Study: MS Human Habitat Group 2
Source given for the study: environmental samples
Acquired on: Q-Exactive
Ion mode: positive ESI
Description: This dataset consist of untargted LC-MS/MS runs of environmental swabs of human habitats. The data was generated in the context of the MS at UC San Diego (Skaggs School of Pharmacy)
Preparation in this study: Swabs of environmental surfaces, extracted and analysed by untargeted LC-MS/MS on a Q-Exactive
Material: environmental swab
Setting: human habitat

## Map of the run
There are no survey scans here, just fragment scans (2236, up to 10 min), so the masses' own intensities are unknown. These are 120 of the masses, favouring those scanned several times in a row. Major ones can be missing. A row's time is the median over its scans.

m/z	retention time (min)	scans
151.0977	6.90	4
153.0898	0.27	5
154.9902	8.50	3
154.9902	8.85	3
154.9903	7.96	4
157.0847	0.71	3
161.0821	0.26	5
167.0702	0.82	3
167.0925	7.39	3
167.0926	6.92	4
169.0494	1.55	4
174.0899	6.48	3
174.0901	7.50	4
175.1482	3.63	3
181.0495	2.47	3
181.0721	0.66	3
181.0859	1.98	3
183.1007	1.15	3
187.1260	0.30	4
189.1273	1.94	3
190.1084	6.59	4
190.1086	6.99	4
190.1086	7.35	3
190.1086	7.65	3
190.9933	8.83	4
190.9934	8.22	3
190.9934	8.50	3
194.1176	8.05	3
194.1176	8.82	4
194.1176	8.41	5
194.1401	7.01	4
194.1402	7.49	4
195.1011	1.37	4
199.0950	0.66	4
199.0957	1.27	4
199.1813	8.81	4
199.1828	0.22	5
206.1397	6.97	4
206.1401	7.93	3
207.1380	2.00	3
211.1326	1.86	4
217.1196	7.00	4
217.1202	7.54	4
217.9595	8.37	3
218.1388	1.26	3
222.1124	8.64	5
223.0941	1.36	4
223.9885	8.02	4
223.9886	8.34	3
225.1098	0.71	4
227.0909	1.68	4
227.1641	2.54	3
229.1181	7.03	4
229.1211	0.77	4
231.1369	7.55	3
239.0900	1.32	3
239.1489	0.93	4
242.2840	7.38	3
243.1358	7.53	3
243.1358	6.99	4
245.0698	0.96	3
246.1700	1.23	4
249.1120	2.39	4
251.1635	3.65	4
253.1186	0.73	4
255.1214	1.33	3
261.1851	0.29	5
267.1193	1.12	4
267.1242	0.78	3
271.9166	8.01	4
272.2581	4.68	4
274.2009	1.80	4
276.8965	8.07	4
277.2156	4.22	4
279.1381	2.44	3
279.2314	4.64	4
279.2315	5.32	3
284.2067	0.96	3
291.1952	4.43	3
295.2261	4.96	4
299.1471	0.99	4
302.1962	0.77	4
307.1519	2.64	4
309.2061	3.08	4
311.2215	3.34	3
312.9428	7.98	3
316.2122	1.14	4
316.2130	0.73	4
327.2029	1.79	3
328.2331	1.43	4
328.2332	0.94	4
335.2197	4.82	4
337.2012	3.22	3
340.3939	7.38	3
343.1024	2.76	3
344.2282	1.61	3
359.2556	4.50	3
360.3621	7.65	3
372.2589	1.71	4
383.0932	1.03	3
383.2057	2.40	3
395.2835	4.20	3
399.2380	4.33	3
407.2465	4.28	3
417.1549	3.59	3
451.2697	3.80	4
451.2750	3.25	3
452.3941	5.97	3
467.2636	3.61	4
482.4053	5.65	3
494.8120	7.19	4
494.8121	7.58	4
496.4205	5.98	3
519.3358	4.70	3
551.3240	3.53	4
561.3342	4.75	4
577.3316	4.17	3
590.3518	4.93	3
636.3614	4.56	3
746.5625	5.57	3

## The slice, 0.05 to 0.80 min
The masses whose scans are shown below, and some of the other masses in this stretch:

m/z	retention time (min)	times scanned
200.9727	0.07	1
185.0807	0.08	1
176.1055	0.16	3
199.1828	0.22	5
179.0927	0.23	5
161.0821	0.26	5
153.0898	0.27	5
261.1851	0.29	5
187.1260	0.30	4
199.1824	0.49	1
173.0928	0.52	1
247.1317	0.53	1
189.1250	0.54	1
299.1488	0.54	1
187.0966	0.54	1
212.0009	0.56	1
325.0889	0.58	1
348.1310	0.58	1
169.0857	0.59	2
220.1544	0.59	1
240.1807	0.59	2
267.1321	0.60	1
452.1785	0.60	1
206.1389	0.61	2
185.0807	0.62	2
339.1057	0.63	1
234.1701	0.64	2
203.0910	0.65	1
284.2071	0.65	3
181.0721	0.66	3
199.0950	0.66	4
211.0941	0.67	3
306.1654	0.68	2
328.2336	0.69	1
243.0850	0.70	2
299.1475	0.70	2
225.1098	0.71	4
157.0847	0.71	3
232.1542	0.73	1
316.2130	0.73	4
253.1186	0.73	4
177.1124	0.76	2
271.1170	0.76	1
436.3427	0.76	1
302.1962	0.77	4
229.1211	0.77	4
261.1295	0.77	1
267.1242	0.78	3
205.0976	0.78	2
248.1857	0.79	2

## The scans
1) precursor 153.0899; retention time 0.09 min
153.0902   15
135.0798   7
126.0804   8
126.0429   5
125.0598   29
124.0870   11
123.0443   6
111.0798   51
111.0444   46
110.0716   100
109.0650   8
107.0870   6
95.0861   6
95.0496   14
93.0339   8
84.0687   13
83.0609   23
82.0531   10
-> Tentative composition C9H13O2+.

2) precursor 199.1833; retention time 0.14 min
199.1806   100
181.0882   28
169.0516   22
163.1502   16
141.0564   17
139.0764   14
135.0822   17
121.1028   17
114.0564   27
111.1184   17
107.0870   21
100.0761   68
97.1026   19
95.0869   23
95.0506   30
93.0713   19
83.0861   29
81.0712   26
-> No annotation.

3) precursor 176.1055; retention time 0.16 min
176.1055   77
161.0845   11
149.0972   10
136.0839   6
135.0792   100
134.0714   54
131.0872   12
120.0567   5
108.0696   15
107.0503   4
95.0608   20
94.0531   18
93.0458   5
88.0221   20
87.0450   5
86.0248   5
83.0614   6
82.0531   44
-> Tentative composition C9H15NNaO+. This ion alone may not settle the call.

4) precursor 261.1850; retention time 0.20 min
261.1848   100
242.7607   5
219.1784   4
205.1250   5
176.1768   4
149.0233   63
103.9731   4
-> Tentative composition C17H25O2+. The call may need more than this one scan.

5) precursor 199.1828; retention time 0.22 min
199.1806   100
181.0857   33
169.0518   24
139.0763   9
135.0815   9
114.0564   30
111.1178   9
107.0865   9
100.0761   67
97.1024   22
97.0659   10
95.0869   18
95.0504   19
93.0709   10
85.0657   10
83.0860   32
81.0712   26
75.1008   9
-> Low-mass fragments fit 100.0761 C5H10NO+, 85.0657 C5H9O+, 83.0860 C6H11+.

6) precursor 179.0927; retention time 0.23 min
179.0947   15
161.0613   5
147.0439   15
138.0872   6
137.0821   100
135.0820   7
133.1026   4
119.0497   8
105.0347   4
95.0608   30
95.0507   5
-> C8H11N4O+; most likely C8H10N4O as [M+H]+. No structure assigned. This scan alone may not settle the call.
Peak assignments: 95.0608 = C5H7N2+ loss of C3H4N2O; 137.0821 = C6H9N4+ loss of C2H2O; 179.0947 = precursor

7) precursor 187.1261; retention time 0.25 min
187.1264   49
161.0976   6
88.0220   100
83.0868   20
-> Tentatively 3-cyclohexyl-1,1-dimethylthiourea, CN(C)C(=S)NC1CCCCC1 (C9H18N2S, [M+H]+).
Peak assignments: 88.0220 = C3H6NS+ loss of C6H13N; 187.1264 = precursor
Candidates for C9H18N2S [M+H]+, with the chance of each: 0.65 3-cyclohexyl-1,1-dimethylthiourea, CN(C)C(=S)NC1CCCCC1; 0.35 something else

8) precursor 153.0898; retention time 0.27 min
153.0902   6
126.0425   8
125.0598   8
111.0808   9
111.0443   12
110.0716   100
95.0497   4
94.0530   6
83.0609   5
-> C9H13O2+; most likely C9H12O2 as [M+H]+. No structure assigned.

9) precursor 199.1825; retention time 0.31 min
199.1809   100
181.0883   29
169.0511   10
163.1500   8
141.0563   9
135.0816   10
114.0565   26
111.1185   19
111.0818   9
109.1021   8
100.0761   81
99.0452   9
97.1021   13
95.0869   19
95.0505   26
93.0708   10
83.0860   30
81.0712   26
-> Low-mass fragments fit 109.1021 C8H13+, 100.0761 C5H10NO+, 83.0860 C6H11+.

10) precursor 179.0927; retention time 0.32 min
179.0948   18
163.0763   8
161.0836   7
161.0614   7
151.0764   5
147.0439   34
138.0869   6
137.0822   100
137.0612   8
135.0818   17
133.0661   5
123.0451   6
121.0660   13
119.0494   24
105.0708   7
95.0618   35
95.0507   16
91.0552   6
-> The ion is C8H11N4O+. This scan alone may not settle the call.

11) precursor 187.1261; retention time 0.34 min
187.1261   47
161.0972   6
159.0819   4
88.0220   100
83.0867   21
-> C9H19N2S+; most likely C9H18N2S as [M+H]+. No structure assigned.
Peak assignments: 88.0220 = C3H6NS+ loss of C6H13N; 187.1261 = precursor
Candidates for C9H18N2S [M+H]+, with the chance of each: 0.28 3-cyclohexyl-1,1-dimethylthiourea, CN(C)C(=S)NC1CCCCC1; 0.04 3-butyl-2,3,6,7-tetrahydro-1,4-thiazepin-5-amine, CCCCC1CSCCC(N)=N1; 0.68 something else

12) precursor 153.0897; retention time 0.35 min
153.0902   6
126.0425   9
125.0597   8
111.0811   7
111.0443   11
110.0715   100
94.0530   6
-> C9H13O2+; most likely C9H12O2 as [M+H]+. No structure assigned.

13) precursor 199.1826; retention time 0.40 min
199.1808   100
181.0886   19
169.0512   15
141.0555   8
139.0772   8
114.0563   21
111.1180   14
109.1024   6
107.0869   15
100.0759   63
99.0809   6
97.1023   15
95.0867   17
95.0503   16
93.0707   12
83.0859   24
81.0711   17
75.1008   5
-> Low-mass fragments fit 100.0759 C5H10NO+, 99.0809 C6H11O+, 83.0859 C6H11+.

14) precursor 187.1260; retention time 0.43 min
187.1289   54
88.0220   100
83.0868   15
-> Ranked ion formulas (unconfirmed): C9H19N2S+, score 0.59. The first would be C9H18N2S as [M+H]+.

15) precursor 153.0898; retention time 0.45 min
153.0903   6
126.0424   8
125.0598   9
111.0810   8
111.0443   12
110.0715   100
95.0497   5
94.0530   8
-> C9H13O2+; most likely C9H12O2 as [M+H]+. No structure assigned.

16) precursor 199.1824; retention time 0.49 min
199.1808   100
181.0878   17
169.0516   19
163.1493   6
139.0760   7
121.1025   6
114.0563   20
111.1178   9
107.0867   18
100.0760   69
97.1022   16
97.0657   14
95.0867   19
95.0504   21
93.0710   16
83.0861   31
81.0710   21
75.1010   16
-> Low-mass fragments fit 100.0760 C5H10NO+, 97.0657 C6H9O+, 83.0861 C6H11+.

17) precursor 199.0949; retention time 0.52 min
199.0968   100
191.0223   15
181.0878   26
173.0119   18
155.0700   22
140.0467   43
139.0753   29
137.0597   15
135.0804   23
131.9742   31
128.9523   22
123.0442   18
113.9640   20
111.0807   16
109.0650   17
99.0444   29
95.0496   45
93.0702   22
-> The ion is C10H15O4+.
Peak assignments: 93.0702 = C7H9+ loss of C3H6O4; 95.0496 = C6H7O+ loss of C4H8O3; 99.0444 = C5H7O2+ loss of C5H8O2; 109.0650 = C7H9O+ loss of C3H6O3; 111.0807 = C7H11O+ loss of C3H4O3; 123.0442 = C7H7O2+ loss of C3H8O2; 137.0597 = C8H9O2+ loss of C2H6O2; 139.0753 = C8H11O2+ loss of C2H4O2; 140.0467 = C7H8O3+•; 155.0700 = C8H11O3+ loss of C2H4O; 199.0968 = precursor

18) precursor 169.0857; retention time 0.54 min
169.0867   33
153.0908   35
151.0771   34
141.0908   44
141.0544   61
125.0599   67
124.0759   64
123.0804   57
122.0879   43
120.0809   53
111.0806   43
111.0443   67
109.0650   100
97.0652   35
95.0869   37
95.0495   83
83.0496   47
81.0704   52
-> Losses from the precursor: CO to 141.0908, C2H4 to 141.0544, C2H4O2 to 109.0650. Low-mass fragments fit 125.0599 C7H9O2+, 124.0759 C7H10NO+, 120.0809 C8H10N+, 111.0806 C7H11O+, 111.0443 C6H7O2+, 109.0650 C7H9O+, 97.0652 C6H9O+, 95.0495 C6H7O+, 83.0496 C5H7O+, 81.0704 C6H9+.

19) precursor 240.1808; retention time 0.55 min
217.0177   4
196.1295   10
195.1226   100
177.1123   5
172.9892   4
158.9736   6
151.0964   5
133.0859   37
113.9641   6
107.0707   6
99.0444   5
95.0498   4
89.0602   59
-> [M+NH4]+ of C10H22O5, probably 3,6,9,12-Tetraoxatetradecan-1-ol, CCOCCOCCOCCOCCO. Class: Organooxygen compounds.
Peak assignments: 89.0602 = C4H9O2+; 95.0498 = C6H7O+; 99.0444 = C5H7O2+; 107.0707 = C4H11O3+ (*OCCOCCO); 151.0964 = C6H15O4+ (*OCCOCCOCCO); 177.1123 = C8H17O4+; 195.1226 = C8H19O5+ loss of C2H7N
Candidates for C10H22O5 [M+NH4]+, with the chance of each: 0.71 3,6,9,12-Tetraoxatetradecan-1-ol, CCOCCOCCOCCOCCO; 0.29 something else

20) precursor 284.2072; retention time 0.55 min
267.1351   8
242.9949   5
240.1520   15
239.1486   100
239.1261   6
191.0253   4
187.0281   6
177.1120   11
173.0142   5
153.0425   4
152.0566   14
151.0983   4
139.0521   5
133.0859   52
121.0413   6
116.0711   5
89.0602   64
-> Tentative composition C12H30NO6+. The call may need more than this one scan.
Peak assignments: 89.0602 = C4H9O2+; 133.0859 = C6H13O3+; 239.1486 = C10H23O6+ loss of C2H7N

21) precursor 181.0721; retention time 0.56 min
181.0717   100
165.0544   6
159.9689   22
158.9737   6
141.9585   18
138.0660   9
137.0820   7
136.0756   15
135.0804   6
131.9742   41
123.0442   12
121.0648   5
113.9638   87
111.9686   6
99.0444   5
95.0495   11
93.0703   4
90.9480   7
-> The ion is C7H9N4O2+. Some main peaks are unassigned, so the spectrum may be mixed.

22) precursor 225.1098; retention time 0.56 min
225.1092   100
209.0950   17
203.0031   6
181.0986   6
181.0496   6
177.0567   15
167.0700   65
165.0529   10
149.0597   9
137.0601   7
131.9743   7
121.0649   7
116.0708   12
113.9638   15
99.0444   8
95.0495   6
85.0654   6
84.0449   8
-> Tentative composition C10H18NaO4+.

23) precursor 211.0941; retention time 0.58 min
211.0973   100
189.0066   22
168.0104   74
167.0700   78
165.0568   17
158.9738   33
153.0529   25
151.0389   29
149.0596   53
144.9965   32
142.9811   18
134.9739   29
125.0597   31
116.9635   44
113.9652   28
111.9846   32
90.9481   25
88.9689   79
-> No confident match or formula.

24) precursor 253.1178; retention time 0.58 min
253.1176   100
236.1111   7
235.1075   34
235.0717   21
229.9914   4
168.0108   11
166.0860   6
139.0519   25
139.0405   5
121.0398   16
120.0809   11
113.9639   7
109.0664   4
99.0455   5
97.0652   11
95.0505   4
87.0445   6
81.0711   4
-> The ion is C12H17N2O4+. This scan alone may not settle the call.

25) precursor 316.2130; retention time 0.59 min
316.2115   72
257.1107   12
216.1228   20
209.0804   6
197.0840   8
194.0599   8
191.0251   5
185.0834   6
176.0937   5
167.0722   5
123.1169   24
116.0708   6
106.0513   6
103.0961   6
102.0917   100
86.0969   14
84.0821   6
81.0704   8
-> Tentatively COC(=O)CCC(=O)OCCN1C(C)(C)CC(O)CC1(C)C or a related isomer (C16H29NO5, [M+H]+). This scan alone may not settle the call.
Peak assignments: 81.0704 = C6H9+; 86.0969 = C5H12N+; 102.0917 = C5H12NO+; 116.0708 = C5H10NO2+; 123.1169 = C9H15+ loss of C7H15NO5; 216.1228 = C10H18NO4+ loss of C6H12O; 316.2115 = precursor
Candidates for C16H29NO5 [M+H]+, with the chance of each: 0.36 COC(=O)CCC(=O)OCCN1C(C)(C)CC(O)CC1(C)C; 0.04 C=C(CC(=O)OC)OOCCN1C(C)(C)CC(O)CC1(C)C; 0.60 something else

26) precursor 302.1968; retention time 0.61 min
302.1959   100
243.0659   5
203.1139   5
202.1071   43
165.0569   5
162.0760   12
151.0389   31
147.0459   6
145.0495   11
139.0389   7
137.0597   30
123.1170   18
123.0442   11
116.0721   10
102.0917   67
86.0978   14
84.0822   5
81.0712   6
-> Tentative composition C15H28NO5+.
Peak assignments: 102.0917 = C5H12NO+; 123.0442 = C7H7O2+; 123.1170 = C9H15+ loss of C6H13NO5; 137.0597 = C8H9O2+; 139.0389 = C7H7O3+; 145.0495 = C6H9O4+ loss of C9H19NO; 151.0389 = C8H7O3+; 162.0760 = C6H12NO4+ loss of C9H16O; 202.1071 = C9H16NO4+ loss of C6H12O; 302.1959 = precursor
Candidates for C15H27NO5 [M+H]+, with the chance of each: 0.41 CC1(C)CC(O)CC(C)(C)N1CCOC(=O)CCC(=O)O; 0.08 CC1(C)CC(OC(=O)CCC(=O)O)CC(C)(C)N1CCO; 0.51 something else

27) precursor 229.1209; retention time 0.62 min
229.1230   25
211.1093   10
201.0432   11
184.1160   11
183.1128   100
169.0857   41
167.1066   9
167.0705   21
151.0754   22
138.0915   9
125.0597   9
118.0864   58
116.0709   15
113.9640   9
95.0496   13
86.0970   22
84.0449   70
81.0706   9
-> Losses from the precursor: C6H6 to 151.0754. Low-mass fragments fit 125.0597 C7H9O2+, 95.0496 C6H7O+, 86.0970 C5H12N+, 81.0706 C6H9+.

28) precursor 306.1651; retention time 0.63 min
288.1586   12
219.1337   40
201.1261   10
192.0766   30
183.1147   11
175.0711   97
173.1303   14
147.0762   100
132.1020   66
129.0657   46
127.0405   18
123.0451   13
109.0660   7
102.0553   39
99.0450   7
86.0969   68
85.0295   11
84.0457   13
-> C12H24N3O6+; most likely C12H23N3O6 as [M+H]+. No structure assigned. Class: Polypeptides.
Peak assignments: 85.0295 = C4H5O2+; 86.0969 = C5H12N+; 99.0450 = C5H7O2+; 102.0553 = C4H8NO2+; 123.0451 = C7H7O2+; 129.0657 = C5H9N2O2+ loss of C7H15NO4; 132.1020 = C6H14NO2+ loss of C6H10N2O4; 147.0762 = C5H11N2O3+ loss of C7H13NO3; 175.0711 = C6H11N2O4+ loss of C6H13NO2; 192.0766 = C9H10N3O2+; 219.1337 = C9H19N2O4+ loss of C3H5NO2
Candidates for C12H23N3O6 [M+H]+, with the chance of each: 0.49 Ser-Ser-Leu, CC(C)CC(NC(=O)C(CO)NC(=O)C(N)CO)C(=O)O; 0.10 Ser-Ser-Ile, CCC(C)C(NC(=O)C(CO)NC(=O)C(N)CO)C(=O)O; 0.41 something else

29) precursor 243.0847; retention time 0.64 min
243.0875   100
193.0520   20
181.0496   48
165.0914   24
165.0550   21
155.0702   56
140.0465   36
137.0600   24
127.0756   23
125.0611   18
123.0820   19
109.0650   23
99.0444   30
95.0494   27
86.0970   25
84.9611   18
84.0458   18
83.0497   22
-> Low-mass fragments fit 127.0756 C7H11O2+, 109.0650 C7H9O+, 99.0444 C5H7O2+, 95.0494 C6H7O+, 83.0497 C5H7O+.

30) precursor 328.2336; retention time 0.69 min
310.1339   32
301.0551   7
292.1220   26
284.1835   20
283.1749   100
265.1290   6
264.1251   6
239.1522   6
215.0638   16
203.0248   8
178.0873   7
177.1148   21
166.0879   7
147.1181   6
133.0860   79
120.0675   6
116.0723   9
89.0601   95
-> Tentative composition C14H34NO7+. This scan alone may not settle the call.
Peak assignments: 89.0601 = C4H9O2+; 133.0860 = C6H13O3+; 177.1148 = C11H15NO+•; 283.1749 = C12H27O7+ loss of C2H7N

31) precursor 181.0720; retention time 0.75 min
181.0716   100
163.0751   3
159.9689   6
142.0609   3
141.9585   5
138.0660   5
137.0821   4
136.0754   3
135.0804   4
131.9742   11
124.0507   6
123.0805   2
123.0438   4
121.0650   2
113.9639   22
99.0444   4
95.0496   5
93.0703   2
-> Tentative composition C7H9N4O2+.

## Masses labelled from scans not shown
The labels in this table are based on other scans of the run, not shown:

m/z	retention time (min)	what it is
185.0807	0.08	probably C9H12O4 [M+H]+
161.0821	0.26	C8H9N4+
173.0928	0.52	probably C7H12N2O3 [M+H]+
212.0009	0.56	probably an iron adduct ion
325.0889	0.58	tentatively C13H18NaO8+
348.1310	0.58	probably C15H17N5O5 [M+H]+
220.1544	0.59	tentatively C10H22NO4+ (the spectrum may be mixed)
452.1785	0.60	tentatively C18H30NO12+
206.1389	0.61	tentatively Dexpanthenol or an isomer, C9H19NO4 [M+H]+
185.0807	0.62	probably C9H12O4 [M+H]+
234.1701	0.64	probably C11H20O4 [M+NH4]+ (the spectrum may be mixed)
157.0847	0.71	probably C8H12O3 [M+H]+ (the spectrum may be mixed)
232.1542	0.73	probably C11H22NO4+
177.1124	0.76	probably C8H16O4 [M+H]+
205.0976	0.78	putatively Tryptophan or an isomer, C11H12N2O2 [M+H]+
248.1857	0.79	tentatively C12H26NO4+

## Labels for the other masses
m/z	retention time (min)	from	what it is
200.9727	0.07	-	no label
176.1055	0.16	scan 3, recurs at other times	tentatively C9H15NNaO+ (perhaps background, or a peak's tail)
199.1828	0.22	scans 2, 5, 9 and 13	no label
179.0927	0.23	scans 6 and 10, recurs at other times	probably C8H10N4O [M+H]+ (perhaps background, or a peak's tail)
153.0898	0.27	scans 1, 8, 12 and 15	probably C9H12O2 [M+H]+
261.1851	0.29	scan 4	tentatively C17H25O2+
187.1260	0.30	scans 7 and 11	tentatively 3-cyclohexyl-1,1-dimethylthiourea, C9H18N2S [M+H]+
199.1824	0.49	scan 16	no label
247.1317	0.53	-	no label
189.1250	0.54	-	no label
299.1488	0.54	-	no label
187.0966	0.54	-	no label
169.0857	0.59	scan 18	no label
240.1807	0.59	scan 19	likely 3,6,9,12-Tetraoxatetradecan-1-ol, C10H22O5 [M+NH4]+, usually a lab contaminant
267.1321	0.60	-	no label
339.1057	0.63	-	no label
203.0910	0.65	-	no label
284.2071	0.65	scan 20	tentatively C12H30NO6+
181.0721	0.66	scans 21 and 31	probably C7H9N4O2+ (the spectrum may be mixed)
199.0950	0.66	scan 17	C10H15O4+
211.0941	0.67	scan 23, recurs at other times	no label (perhaps background, or a peak's tail)
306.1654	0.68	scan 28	probably C12H23N3O6 [M+H]+
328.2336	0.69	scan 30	tentatively C14H34NO7+
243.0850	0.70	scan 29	no label
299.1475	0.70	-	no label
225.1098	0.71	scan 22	tentatively C10H18NaO4+
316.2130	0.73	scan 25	tentatively COC(=O)CCC(=O)OCCN1C(C)(C)CC(O)CC1(C)C or an isomer, C16H29NO5 [M+H]+, usually a lab contaminant
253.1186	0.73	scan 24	probably C12H17N2O4+
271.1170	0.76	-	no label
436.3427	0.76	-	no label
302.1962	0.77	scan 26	tentatively C15H28NO5+
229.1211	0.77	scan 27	no label
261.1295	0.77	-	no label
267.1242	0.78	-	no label